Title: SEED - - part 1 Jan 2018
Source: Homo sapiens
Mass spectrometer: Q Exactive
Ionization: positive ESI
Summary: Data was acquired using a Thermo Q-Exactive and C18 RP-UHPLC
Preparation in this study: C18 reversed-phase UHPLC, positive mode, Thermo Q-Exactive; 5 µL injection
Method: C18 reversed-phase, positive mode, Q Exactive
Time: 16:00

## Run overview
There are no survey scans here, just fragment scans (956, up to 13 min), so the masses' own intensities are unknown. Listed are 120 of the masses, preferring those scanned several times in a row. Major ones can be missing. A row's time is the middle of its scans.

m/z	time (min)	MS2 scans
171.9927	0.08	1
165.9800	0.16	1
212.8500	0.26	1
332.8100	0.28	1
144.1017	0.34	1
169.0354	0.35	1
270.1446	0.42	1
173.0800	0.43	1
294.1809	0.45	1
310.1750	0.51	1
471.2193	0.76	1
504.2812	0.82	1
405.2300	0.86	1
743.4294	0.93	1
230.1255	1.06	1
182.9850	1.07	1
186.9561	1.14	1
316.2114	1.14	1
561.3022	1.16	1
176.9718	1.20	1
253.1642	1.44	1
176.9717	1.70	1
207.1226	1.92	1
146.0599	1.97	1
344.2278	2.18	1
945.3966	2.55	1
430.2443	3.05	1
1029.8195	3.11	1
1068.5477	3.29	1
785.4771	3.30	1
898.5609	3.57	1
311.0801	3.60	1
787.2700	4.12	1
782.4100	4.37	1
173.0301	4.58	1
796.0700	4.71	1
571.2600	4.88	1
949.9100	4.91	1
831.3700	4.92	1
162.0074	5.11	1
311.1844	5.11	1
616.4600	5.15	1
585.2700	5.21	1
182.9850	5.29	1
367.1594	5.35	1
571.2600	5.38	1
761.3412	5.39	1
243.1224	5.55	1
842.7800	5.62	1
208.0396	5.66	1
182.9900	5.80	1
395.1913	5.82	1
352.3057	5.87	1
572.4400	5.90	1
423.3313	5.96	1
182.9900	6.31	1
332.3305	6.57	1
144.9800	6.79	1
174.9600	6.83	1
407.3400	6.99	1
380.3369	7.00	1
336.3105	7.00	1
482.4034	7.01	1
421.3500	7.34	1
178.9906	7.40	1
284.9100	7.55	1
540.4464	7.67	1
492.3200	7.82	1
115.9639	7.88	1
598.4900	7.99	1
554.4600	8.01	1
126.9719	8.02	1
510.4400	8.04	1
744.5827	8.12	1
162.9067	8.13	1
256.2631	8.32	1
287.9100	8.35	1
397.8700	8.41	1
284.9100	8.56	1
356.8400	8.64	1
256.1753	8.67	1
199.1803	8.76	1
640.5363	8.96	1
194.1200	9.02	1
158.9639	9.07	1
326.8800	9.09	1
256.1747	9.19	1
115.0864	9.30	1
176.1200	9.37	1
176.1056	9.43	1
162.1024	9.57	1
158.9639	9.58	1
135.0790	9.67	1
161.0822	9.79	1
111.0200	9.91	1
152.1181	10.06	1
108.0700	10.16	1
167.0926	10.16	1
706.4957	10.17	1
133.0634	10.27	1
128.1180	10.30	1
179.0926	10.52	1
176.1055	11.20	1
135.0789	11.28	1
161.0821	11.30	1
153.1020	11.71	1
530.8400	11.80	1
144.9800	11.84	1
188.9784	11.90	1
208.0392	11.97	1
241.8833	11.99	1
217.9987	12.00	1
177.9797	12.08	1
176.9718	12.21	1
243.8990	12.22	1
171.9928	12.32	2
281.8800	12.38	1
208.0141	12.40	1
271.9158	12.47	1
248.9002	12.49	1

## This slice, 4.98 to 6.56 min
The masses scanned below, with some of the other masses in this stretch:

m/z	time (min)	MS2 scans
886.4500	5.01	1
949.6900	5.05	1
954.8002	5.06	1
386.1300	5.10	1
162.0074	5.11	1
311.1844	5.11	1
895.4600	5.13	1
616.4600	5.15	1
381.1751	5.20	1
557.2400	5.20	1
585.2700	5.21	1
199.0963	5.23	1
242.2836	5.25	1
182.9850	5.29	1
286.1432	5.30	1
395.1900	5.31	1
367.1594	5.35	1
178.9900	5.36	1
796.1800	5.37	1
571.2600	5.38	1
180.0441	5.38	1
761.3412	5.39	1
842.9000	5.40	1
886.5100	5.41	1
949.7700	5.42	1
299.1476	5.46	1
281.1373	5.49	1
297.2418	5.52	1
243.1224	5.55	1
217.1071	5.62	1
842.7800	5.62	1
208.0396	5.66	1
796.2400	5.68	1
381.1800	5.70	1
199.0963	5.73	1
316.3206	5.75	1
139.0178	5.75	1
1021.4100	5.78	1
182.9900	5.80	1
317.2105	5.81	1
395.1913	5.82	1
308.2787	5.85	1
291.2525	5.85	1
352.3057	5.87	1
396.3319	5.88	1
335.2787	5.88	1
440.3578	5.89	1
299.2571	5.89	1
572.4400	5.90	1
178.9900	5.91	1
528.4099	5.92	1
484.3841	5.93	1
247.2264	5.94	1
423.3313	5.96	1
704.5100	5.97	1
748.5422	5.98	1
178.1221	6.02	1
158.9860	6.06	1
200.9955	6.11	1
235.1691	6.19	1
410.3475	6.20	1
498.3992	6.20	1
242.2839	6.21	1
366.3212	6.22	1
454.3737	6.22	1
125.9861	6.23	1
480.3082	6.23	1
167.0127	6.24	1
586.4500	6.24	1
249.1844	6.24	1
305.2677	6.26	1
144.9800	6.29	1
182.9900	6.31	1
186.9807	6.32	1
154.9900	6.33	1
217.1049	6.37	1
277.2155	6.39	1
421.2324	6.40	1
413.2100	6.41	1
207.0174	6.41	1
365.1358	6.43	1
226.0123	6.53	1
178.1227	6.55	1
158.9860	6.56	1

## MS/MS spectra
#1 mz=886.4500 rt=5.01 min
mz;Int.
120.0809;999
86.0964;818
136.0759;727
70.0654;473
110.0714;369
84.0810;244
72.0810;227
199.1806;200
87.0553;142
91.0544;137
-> Small ions: 136.0759 C8H10NO+, 120.0809 C8H10N+, 91.0544 C7H7+, 87.0553 C3H7N2O+, 86.0964 C5H12N+, 84.0810 C5H10N+, 72.0810 C4H10N+, 70.0654 C4H8N+.

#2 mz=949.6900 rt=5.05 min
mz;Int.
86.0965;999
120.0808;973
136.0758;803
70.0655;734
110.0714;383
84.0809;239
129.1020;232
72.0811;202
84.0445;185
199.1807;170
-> Small ions: 136.0758 C8H10NO+, 120.0808 C8H10N+, 86.0965 C5H12N+, 84.0809 C5H10N+, 84.0445 C4H6NO+, 72.0811 C4H10N+, 70.0655 C4H8N+.

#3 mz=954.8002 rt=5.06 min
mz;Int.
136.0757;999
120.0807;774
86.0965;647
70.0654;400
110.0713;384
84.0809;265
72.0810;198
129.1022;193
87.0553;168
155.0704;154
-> Small ions: 155.0704 C8H11O3+, 120.0807 C8H10N+, 87.0553 C3H7N2O+, 86.0965 C5H12N+, 84.0809 C5H10N+, 72.0810 C4H10N+, 70.0654 C4H8N+.

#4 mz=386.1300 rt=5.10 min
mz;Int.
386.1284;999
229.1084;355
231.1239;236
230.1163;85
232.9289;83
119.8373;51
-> Ion C18H20N5O3S+, likely [M+H]+ of C18H19N5O3S; structure open. Estimated probability 0.97. Likely class: Benzene and substituted derivatives.
Fragment ions: 229.1084 = C12H13N4O+ (C6H7NO2S lost); 231.1239 = C12H15N4O+ (C6H5NO2S lost); 386.1284 = C18H20N5O3S+ precursor
Possible structures for C18H19N5O3S [M+H]+ (probability): Nc1ccc(S(=O)(=O)Nc2nc3ccccc3nc2N2CCOCC2)cc1, p=11%; none of these, p=89%

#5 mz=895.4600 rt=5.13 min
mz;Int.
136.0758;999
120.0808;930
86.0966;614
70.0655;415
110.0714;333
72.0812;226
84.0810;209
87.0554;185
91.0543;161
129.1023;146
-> Small ions: 136.0758 C8H10NO+, 129.1023 C6H13N2O+, 120.0808 C8H10N+, 91.0543 C7H7+, 87.0554 C3H7N2O+, 86.0966 C5H12N+, 84.0810 C5H10N+, 72.0812 C4H10N+, 70.0655 C4H8N+.

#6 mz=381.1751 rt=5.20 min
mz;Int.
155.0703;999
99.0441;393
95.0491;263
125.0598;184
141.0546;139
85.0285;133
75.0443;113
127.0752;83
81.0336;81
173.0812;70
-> Ion formula C16H29O10+; adduct and structure open. Estimated probability 0.98.
Fragment ions: 75.0443 = C3H7O2+; 81.0336 = C5H5O+; 85.0285 = C4H5O2+; 95.0491 = C6H7O+; 99.0441 = C5H7O2+; 125.0598 = C7H9O2+; 127.0752 = C7H11O2+; 141.0546 = C7H9O3+; 155.0703 = C8H11O3+; 173.0812 = C8H13O4+

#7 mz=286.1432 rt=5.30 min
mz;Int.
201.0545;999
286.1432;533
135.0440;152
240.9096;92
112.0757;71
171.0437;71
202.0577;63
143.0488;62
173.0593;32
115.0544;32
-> C17H19NO3, seen as [M+H]+. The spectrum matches Piperine, O=C(C=CC=Cc1ccc2c(c1)OCO2)N1CCCCC1 (MSI level 2). Compound class: Alkaloids and derivatives.
Fragment ions: 112.0757 = C6H10NO+ (C11H10O2 lost); 115.0544 = C9H7+ (C8H13NO3 lost); 135.0440 = C8H7O2+ (C9H13NO lost); 143.0488 = C10H7O+ (C7H13NO2 lost); 171.0437 = C11H7O2+ (C6H13NO lost); 173.0593 = C11H9O2+ (C6H11NO lost); 201.0545 = C12H9O3+ (C5H11N lost); 286.1432 = C17H20NO3+ precursor

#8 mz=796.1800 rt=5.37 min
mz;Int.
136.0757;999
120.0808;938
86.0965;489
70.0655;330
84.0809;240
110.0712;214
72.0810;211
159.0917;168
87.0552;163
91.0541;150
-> Small ions: 159.0917 C10H11N2+, 120.0808 C8H10N+, 91.0541 C7H7+, 87.0552 C3H7N2O+, 86.0965 C5H12N+, 84.0809 C5H10N+, 72.0810 C4H10N+, 70.0655 C4H8N+.

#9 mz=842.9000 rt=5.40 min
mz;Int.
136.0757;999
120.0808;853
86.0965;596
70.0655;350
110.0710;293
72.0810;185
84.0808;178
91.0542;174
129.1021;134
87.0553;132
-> Small ions: 120.0808 C8H10N+, 110.0710 C5H8N3+, 91.0542 C7H7+, 87.0553 C3H7N2O+, 86.0965 C5H12N+, 84.0808 C5H10N+, 72.0810 C4H10N+, 70.0655 C4H8N+.

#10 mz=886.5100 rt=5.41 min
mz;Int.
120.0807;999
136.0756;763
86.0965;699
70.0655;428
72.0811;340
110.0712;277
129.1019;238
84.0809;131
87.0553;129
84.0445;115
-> Small ions: 120.0807 C8H10N+, 87.0553 C3H7N2O+, 86.0965 C5H12N+, 84.0809 C5H10N+, 84.0445 C4H6NO+, 72.0811 C4H10N+, 70.0655 C4H8N+.

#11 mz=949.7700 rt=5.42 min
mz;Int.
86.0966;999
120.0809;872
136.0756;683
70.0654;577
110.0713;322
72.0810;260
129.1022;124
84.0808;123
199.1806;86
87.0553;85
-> Small ions: 120.0809 C8H10N+, 87.0553 C3H7N2O+, 86.0966 C5H12N+, 84.0808 C5H10N+, 72.0810 C4H10N+, 70.0654 C4H8N+.

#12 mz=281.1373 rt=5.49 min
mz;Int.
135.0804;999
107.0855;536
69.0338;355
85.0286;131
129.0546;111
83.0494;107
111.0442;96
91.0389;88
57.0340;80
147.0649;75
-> Ion formula C15H21O5+; adduct and structure open. Estimated probability 1.00.
Fragment ions: 57.0340 = C3H5O+; 69.0338 = C4H5O+; 83.0494 = C5H7O+ (C10H14O4 lost); 85.0286 = C4H5O2+ (C11H16O3 lost); 91.0389 = C3H7O3+ (C12H14O2 lost); 107.0855 = C8H11+ (C7H10O5 lost); 111.0442 = C6H7O2+ (C9H14O3 lost); 129.0546 = C6H9O3+ (C9H12O2 lost); 135.0804 = C9H11O+ (C6H10O4 lost); 147.0649 = C6H11O4+ (C9H10O lost)
Possible structures for C15H22O6 [M+H-H2O]+ (probability): Cc1ccc(C2OC(CO)C(O)C(C(O)CO)O2)cc1C, p=27%; Cc1ccc(C2OCC(O)C(C(O)C(O)CO)O2)cc1C, p=9%; Cc1ccc(C2OCC(O)C(C(O)C(O)CO)O2)c(C)c1, p=7%; none of these, p=57%

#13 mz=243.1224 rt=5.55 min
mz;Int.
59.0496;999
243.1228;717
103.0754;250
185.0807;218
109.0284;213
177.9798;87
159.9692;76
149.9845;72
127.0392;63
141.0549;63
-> Ion formula C12H19O5+; adduct and structure open. Estimated probability 0.99.
Fragment ions: 59.0496 = C3H7O+ (C9H12O4 lost); 103.0754 = C5H11O2+ (C7H8O3 lost); 109.0284 = C6H5O2+ (C6H14O3 lost); 127.0392 = C6H7O3+ (C6H12O2 lost); 141.0549 = C7H9O3+ (C5H10O2 lost); 185.0807 = C9H13O4+ (C3H6O lost); 243.1228 = C12H19O5+ precursor

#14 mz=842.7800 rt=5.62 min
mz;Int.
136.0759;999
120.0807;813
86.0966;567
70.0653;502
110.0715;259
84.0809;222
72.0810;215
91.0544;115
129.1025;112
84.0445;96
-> Small ions: 136.0759 C8H10NO+, 129.1025 C6H13N2O+, 120.0807 C8H10N+, 91.0544 C7H7+, 86.0966 C5H12N+, 84.0809 C5H10N+, 84.0445 C4H6NO+, 72.0810 C4H10N+, 70.0653 C4H8N+.

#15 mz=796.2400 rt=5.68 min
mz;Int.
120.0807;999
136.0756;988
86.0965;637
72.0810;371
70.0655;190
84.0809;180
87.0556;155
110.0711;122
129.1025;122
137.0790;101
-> Small ions: 129.1025 C6H13N2O+, 120.0807 C8H10N+, 110.0711 C5H8N3+, 87.0556 C3H7N2O+, 86.0965 C5H12N+, 84.0809 C5H10N+, 72.0810 C4H10N+, 70.0655 C4H8N+.

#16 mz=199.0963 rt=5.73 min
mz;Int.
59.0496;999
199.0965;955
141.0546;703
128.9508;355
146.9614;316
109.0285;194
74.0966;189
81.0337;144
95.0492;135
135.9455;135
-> Ion formula C10H15O4+; adduct and structure open. A better scan would help confirm this. Estimated probability 0.97.
Fragment ions: 59.0496 = C3H7O+ (C7H8O3 lost); 81.0337 = C5H5O+ (C5H10O3 lost); 95.0492 = C6H7O+ (C4H8O3 lost); 109.0285 = C6H5O2+ (C4H10O2 lost); 141.0546 = C7H9O3+ (C3H6O lost); 199.0965 = C10H15O4+ precursor

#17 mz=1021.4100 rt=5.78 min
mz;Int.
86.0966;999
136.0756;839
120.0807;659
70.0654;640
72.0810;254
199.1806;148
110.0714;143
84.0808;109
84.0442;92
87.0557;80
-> Small ions: 120.0807 C8H10N+, 87.0557 C3H7N2O+, 86.0966 C5H12N+, 84.0808 C5H10N+, 84.0442 C4H6NO+, 72.0810 C4H10N+, 70.0654 C4H8N+.

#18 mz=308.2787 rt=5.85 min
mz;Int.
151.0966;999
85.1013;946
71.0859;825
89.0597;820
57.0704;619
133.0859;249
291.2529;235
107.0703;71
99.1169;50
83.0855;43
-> Ion C16H38NO4+, likely [M+NH4]+ of C16H34O4; structure open. Estimated probability 0.96. Likely class: Organooxygen compounds.
Fragment ions: 57.0704 = C4H9+; 71.0859 = C5H11+; 83.0855 = C6H11+; 85.1013 = C6H13+; 99.1169 = C7H15+; 107.0703 = C4H11O3+; 151.0966 = C6H15O4+ (C10H23N lost); 291.2529 = C16H35O4+ (NH3 lost)
Possible structures for C16H34O4 [M+NH4]+ (probability): 2-[2-(2-decoxyethoxy)ethoxy]ethanol, CCCCCCCCCCOCCOCCOCCO, p=49%; 2-[2-[2-(8-methylnonoxy)ethoxy]ethoxy]ethanol, CC(C)CCCCCCCOCCOCCOCCO, p=14%; 2-[2-[2-(3-methylnonoxy)ethoxy]ethoxy]ethanol, CCCCCCC(C)CCOCCOCCOCCO, p=6%; 2-[2-[2-(7-methylnonoxy)ethoxy]ethoxy]ethanol, CCC(C)CCCCCCOCCOCCOCCO, p=4%; none of these, p=27%

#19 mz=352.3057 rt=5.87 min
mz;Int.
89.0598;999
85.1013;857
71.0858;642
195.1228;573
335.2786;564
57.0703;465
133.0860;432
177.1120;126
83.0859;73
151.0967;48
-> [M+NH4]+ of C18H38O5; a weak lead is 2-[2-[2-(2-decoxyethoxy)ethoxy]ethoxy]ethanol, CCCCCCCCCCOCCOCCOCCOCCO or something close to it. Estimated probability 0.61. Likely class: Organooxygen compounds.
Fragment ions: 57.0703 = C4H9+; 71.0858 = C5H11+; 83.0859 = C6H11+; 85.1013 = C6H13+; 151.0967 = C6H15O4+; 195.1228 = C8H19O5+ (C10H23N lost); 335.2786 = C18H39O5+ (NH3 lost)

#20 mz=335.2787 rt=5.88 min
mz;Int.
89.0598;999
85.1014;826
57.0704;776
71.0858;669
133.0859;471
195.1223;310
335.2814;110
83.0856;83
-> Elutes with scan 19, and the two masses fit one molecule, C18H38O5, as [M+NH4]+ there and [M+H]+ here. The ion is then C18H39O5+.
Fragment ions: 57.0704 = C4H9+; 71.0858 = C5H11+; 83.0856 = C6H11+; 85.1014 = C6H13+; 195.1223 = C8H19O5+ (C10H20 lost); 335.2814 = C18H39O5+ precursor

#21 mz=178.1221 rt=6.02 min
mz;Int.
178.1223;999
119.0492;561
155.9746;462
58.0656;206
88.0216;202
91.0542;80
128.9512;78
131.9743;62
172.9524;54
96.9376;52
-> Ion formula C11H16NO+; adduct and structure open. Estimated probability 1.00.
Fragment ions: 58.0656 = C3H8N+ (C8H8O lost); 91.0542 = C7H7+ (C4H9NO lost); 119.0492 = C8H7O+ (C3H9N lost); 178.1223 = C11H16NO+ precursor
Possible structures for C11H16NO [M]+ (probability): trimethyl(phenacyl)azanium, C[N+](C)(C)CC(=O)c1ccccc1, p=23%; (3-formylphenyl)methyl-trimethylazanium, C[N+](C)(C)Cc1cccc(C=O)c1, p=18%; (2-formylphenyl)methyl-trimethylazanium, C[N+](C)(C)Cc1ccccc1C=O, p=17%; (4-formylphenyl)methyl-trimethylazanium, C[N+](C)(C)Cc1ccc(C=O)cc1, p=4%; none of these, p=38%

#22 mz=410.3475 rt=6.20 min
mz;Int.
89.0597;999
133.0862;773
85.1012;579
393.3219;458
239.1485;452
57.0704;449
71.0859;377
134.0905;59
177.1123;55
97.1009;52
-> [M+NH4]+ of C21H44O6; a weak lead is 2-[2-[2-[2-(2-undecoxyethoxy)ethoxy]ethoxy]ethoxy]ethanol, CCCCCCCCCCCOCCOCCOCCOCCOCCO or something close to it. Estimated probability 0.58. Likely class: Organooxygen compounds.
Fragment ions: 57.0704 = C4H9+; 71.0859 = C5H11+; 85.1012 = C6H13+; 97.1009 = C7H13+; 239.1485 = C10H23O6+ (C11H25N lost); 393.3219 = C21H45O6+ (NH3 lost)

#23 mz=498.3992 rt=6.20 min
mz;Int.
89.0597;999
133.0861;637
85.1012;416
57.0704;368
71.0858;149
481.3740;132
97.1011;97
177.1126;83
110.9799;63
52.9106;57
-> [M+NH4]+ of C25H52O8; a weak lead is CCCCCCCCCCCOCCOCCOCCOCCOCCOCCOCCO or something close to it. Estimated probability 0.69. Likely class: Organooxygen compounds.
Fragment ions: 57.0704 = C4H9+; 71.0858 = C5H11+; 85.1012 = C6H13+; 89.0597 = C4H9O2+; 97.1011 = C7H13+; 133.0861 = C6H13O3+; 177.1126 = C8H17O4+; 481.3740 = C25H53O8+ (NH3 lost)

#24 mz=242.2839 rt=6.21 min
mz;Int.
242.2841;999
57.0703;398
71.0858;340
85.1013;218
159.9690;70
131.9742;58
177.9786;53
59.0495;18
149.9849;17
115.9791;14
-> Ion formula C16H36N+; adduct and structure open. Estimated probability 1.00. Likely class: Organonitrogen compounds.
Fragment ions: 57.0703 = C4H9+ (C12H27N lost); 71.0858 = C5H11+ (C11H25N lost); 85.1013 = C6H13+ (C10H23N lost); 242.2841 = C16H36N+ precursor

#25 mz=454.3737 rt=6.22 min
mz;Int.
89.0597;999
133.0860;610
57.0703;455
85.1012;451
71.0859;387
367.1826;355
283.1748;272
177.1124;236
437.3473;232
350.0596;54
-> [M+NH4]+ of C23H48O7; a weak lead is CCCCCCCCCCCOCCOCCOCCOCCOCCOCCO or something close to it. Estimated probability 0.66. Likely class: Organooxygen compounds.
Fragment ions: 57.0703 = C4H9+; 71.0859 = C5H11+; 85.1012 = C6H13+; 89.0597 = C4H9O2+; 133.0860 = C6H13O3+; 177.1124 = C8H17O4+; 283.1748 = C12H27O7+ (C11H25N lost); 437.3473 = C23H49O7+ (NH3 lost)

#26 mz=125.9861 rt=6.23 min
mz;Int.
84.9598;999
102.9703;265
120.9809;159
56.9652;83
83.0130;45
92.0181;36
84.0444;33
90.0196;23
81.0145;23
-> Likely calcium adduct ion: CaC3H4NO2+. Estimated probability 0.65.

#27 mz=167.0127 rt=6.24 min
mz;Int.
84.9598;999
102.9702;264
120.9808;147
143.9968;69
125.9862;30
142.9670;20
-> Likely inorganic or metal-containing ion. Estimated probability 0.80.

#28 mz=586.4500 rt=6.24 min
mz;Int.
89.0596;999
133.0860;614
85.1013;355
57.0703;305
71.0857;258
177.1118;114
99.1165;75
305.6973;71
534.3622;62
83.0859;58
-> [M+NH4]+ of C29H60O10; a weak lead is CCCCCCCCCCCOCCOCCOCCOCCOCCOCCOCCOCCOCCO or something close to it. Estimated probability 0.53. Likely class: Organooxygen compounds.
Fragment ions: 57.0703 = C4H9+; 71.0857 = C5H11+; 83.0859 = C6H11+; 85.1013 = C6H13+; 89.0596 = C4H9O2+; 99.1165 = C7H15+; 133.0860 = C6H13O3+; 177.1118 = C8H17O4+

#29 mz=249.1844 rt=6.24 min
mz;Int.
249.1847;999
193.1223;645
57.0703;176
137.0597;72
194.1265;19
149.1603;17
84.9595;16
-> [M+H]+ of C16H24O2, probably 3',5'-Bis(tert-butyl)-4'-hydroxyacetophenone, CC(=O)c1cc(C(C)(C)C)c(O)c(C(C)(C)C)c1. Estimated probability 0.76.
Fragment ions: 57.0703 = C4H9+ (C12H16O2 lost); 137.0597 = C8H9O2+ (C8H16 lost); 193.1223 = C12H17O2+ (C4H8 lost); 249.1847 = C16H25O2+ precursor
Possible structures for C16H24O2 [M+H]+ (probability): 3',5'-Bis(tert-butyl)-4'-hydroxyacetophenone, CC(=O)c1cc(C(C)(C)C)c(O)c(C(C)(C)C)c1, p=76%; 1-(3,5-ditert-butyl-2-hydroxyphenyl)ethanone, CC(=O)c1cc(C(C)(C)C)cc(C(C)(C)C)c1O, p=3%; 7-tert-butyl-2,2,8-trimethyl-3,4-dihydrochromen-6-ol, Cc1c2c(cc(O)c1C(C)(C)C)CCC(C)(C)O2, p=3%; none of these, p=18%

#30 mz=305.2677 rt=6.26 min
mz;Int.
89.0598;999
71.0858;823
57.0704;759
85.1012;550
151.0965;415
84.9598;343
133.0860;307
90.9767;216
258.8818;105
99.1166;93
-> [M+H]+ of C17H36O4; a weak lead is 2-[2-(2-undecoxyethoxy)ethoxy]ethanol, CCCCCCCCCCCOCCOCCOCCO or something close to it. Estimated probability 0.69. Likely class: Organooxygen compounds.
Fragment ions: 57.0704 = C4H9+; 71.0858 = C5H11+; 85.1012 = C6H13+; 99.1166 = C7H15+; 151.0965 = C6H15O4+ (C11H22 lost)

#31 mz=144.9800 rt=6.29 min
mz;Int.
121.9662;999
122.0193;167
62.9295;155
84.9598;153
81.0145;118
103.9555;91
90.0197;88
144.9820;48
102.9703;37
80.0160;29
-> Likely inorganic or metal-containing ion. A better scan would help confirm this. Estimated probability 0.78.

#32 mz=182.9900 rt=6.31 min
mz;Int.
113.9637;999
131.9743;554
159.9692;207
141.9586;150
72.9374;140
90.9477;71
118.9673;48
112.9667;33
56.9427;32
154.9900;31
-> Likely inorganic or metal-containing ion. Estimated probability 0.80.

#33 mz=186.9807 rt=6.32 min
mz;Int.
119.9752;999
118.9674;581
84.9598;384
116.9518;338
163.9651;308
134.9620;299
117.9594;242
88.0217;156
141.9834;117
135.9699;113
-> Likely inorganic or metal-containing ion. Estimated probability 0.80.

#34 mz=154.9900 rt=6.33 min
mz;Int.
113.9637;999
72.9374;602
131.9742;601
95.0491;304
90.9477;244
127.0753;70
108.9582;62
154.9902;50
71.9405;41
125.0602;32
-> Likely inorganic or metal-containing ion. Estimated probability 0.80.

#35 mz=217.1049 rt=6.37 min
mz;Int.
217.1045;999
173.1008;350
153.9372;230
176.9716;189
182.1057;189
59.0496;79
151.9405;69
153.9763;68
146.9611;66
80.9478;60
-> Likely inorganic or metal-containing ion. A better scan would help confirm this. Estimated probability 0.78.

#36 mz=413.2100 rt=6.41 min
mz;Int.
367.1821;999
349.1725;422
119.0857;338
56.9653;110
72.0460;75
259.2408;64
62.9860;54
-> Small ions: 119.0857 C9H11+. Formula candidates: C20H33N2O5S+ 0.16.

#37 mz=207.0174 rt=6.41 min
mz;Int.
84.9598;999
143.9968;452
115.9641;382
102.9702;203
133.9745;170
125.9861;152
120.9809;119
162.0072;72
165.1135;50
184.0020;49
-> Likely inorganic or metal-containing ion. Estimated probability 0.80.

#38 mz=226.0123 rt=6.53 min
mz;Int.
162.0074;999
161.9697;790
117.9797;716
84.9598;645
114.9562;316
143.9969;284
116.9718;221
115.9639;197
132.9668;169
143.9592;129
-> Likely inorganic or metal-containing ion. Estimated probability 0.80.

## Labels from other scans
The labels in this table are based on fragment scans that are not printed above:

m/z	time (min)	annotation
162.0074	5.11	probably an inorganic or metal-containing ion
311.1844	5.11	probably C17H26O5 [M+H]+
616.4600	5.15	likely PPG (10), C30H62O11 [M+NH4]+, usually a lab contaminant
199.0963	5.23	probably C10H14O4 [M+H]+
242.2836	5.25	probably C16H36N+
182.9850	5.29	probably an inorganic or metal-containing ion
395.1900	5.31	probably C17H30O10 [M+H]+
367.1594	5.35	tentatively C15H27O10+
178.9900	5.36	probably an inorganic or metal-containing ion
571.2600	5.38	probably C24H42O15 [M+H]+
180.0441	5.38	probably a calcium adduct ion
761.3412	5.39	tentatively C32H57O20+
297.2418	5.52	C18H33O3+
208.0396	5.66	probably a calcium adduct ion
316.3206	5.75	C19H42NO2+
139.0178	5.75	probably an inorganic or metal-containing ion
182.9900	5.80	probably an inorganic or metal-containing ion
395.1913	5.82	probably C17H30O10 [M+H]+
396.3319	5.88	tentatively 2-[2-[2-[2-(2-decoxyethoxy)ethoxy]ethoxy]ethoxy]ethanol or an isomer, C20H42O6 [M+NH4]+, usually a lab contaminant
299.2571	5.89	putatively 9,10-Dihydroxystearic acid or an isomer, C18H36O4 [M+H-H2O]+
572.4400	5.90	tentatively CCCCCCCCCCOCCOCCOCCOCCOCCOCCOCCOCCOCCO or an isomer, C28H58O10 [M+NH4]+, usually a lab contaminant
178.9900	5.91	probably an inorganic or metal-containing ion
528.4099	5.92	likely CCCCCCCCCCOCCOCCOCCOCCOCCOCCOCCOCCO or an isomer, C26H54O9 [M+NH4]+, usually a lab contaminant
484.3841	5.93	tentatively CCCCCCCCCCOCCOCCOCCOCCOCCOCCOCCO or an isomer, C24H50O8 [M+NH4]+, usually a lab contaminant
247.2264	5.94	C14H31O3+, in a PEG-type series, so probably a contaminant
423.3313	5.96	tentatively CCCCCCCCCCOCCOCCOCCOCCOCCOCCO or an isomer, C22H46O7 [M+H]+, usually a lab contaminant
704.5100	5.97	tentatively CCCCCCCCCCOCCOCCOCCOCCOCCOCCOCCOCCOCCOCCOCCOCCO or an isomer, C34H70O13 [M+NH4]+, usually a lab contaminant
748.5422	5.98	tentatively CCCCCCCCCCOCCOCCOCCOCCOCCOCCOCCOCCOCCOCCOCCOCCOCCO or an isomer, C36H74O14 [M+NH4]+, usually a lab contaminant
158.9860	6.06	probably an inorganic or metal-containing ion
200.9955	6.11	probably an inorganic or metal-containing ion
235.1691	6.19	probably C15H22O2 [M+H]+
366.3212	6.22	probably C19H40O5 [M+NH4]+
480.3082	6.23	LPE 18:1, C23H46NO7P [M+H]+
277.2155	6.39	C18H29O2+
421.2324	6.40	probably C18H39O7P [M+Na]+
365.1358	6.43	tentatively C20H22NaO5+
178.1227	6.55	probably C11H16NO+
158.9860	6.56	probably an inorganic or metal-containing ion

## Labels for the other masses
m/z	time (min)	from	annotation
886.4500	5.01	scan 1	unlabelled
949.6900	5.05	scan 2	unlabelled
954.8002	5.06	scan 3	unlabelled
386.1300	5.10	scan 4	probably C18H19N5O3S [M+H]+
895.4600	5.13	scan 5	unlabelled
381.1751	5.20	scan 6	C16H29O10+
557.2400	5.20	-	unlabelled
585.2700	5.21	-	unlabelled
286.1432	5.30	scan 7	putatively Piperine, C17H19NO3 [M+H]+
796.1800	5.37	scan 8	unlabelled
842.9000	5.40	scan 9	unlabelled
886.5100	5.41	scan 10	unlabelled
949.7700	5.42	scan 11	unlabelled
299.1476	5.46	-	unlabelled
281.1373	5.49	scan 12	C15H21O5+
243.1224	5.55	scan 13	C12H19O5+
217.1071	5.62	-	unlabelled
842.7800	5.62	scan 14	unlabelled
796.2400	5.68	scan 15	unlabelled
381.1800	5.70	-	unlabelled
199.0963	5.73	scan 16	probably C10H15O4+
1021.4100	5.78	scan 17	unlabelled
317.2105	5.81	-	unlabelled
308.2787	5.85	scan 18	probably C16H34O4 [M+NH4]+, in a PEG-type series, so probably a contaminant
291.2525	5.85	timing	probably [M+H]+ of the molecule that gives 308.2787 (C16H34O4), in a PEG-type series, so probably a contaminant
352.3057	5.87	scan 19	tentatively 2-[2-[2-(2-decoxyethoxy)ethoxy]ethoxy]ethanol or an isomer, C18H38O5 [M+NH4]+, usually a lab contaminant
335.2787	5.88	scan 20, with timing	probably [M+H]+ of the molecule that gives 352.3057 (C18H38O5), usually a lab contaminant
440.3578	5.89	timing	probably [M+NH4]+ of the molecule that gives 423.3313 (tentatively CCCCCCCCCCOCCOCCOCCOCCOCCOCCO or an isomer), usually a lab contaminant
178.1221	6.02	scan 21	C11H16NO+
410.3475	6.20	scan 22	tentatively 2-[2-[2-[2-(2-undecoxyethoxy)ethoxy]ethoxy]ethoxy]ethanol or an isomer, C21H44O6 [M+NH4]+, usually a lab contaminant
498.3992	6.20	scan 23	tentatively CCCCCCCCCCCOCCOCCOCCOCCOCCOCCOCCO or an isomer, C25H52O8 [M+NH4]+, usually a lab contaminant
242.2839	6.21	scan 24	C16H36N+
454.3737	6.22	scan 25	tentatively CCCCCCCCCCCOCCOCCOCCOCCOCCOCCO or an isomer, C23H48O7 [M+NH4]+, usually a lab contaminant
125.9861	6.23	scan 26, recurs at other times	probably a calcium adduct ion (perhaps background, or a peak's tail)
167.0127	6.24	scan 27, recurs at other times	probably an inorganic or metal-containing ion (perhaps background, or a peak's tail)
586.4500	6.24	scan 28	tentatively CCCCCCCCCCCOCCOCCOCCOCCOCCOCCOCCOCCOCCO or an isomer, C29H60O10 [M+NH4]+, usually a lab contaminant
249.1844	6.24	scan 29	likely 3',5'-Bis(tert-butyl)-4'-hydroxyacetophenone, C16H24O2 [M+H]+, usually a lab contaminant
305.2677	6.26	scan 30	tentatively 2-[2-(2-undecoxyethoxy)ethoxy]ethanol or an isomer, C17H36O4 [M+H]+, usually a lab contaminant
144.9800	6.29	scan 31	probably an inorganic or metal-containing ion
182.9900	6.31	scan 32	probably an inorganic or metal-containing ion
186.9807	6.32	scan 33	probably an inorganic or metal-containing ion
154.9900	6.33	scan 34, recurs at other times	probably an inorganic or metal-containing ion (perhaps background, or a peak's tail)
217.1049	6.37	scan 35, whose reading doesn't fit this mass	unlabelled
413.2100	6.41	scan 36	unlabelled
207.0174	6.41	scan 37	probably an inorganic or metal-containing ion
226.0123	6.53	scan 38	probably an inorganic or metal-containing ion

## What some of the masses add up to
- At 5.85 min, 2 masses probably come from one molecule, C16H34O4, in a PEG-type series, so probably a contaminant: 308.2787 [M+NH4]+ and 291.2525 [M+H]+.
- At 5.87 min, 2 masses probably come from one molecule, tentatively 2-[2-[2-(2-decoxyethoxy)ethoxy]ethoxy]ethanol or an isomer (C18H38O5), usually a lab contaminant: 352.3057 [M+NH4]+ and 335.2787 [M+H]+.
- At 5.96 min, 2 masses probably come from one molecule, tentatively CCCCCCCCCCOCCOCCOCCOCCOCCOCCO or an isomer (C22H46O7), usually a lab contaminant: 423.3313 [M+H]+ and 440.3578 [M+NH4]+.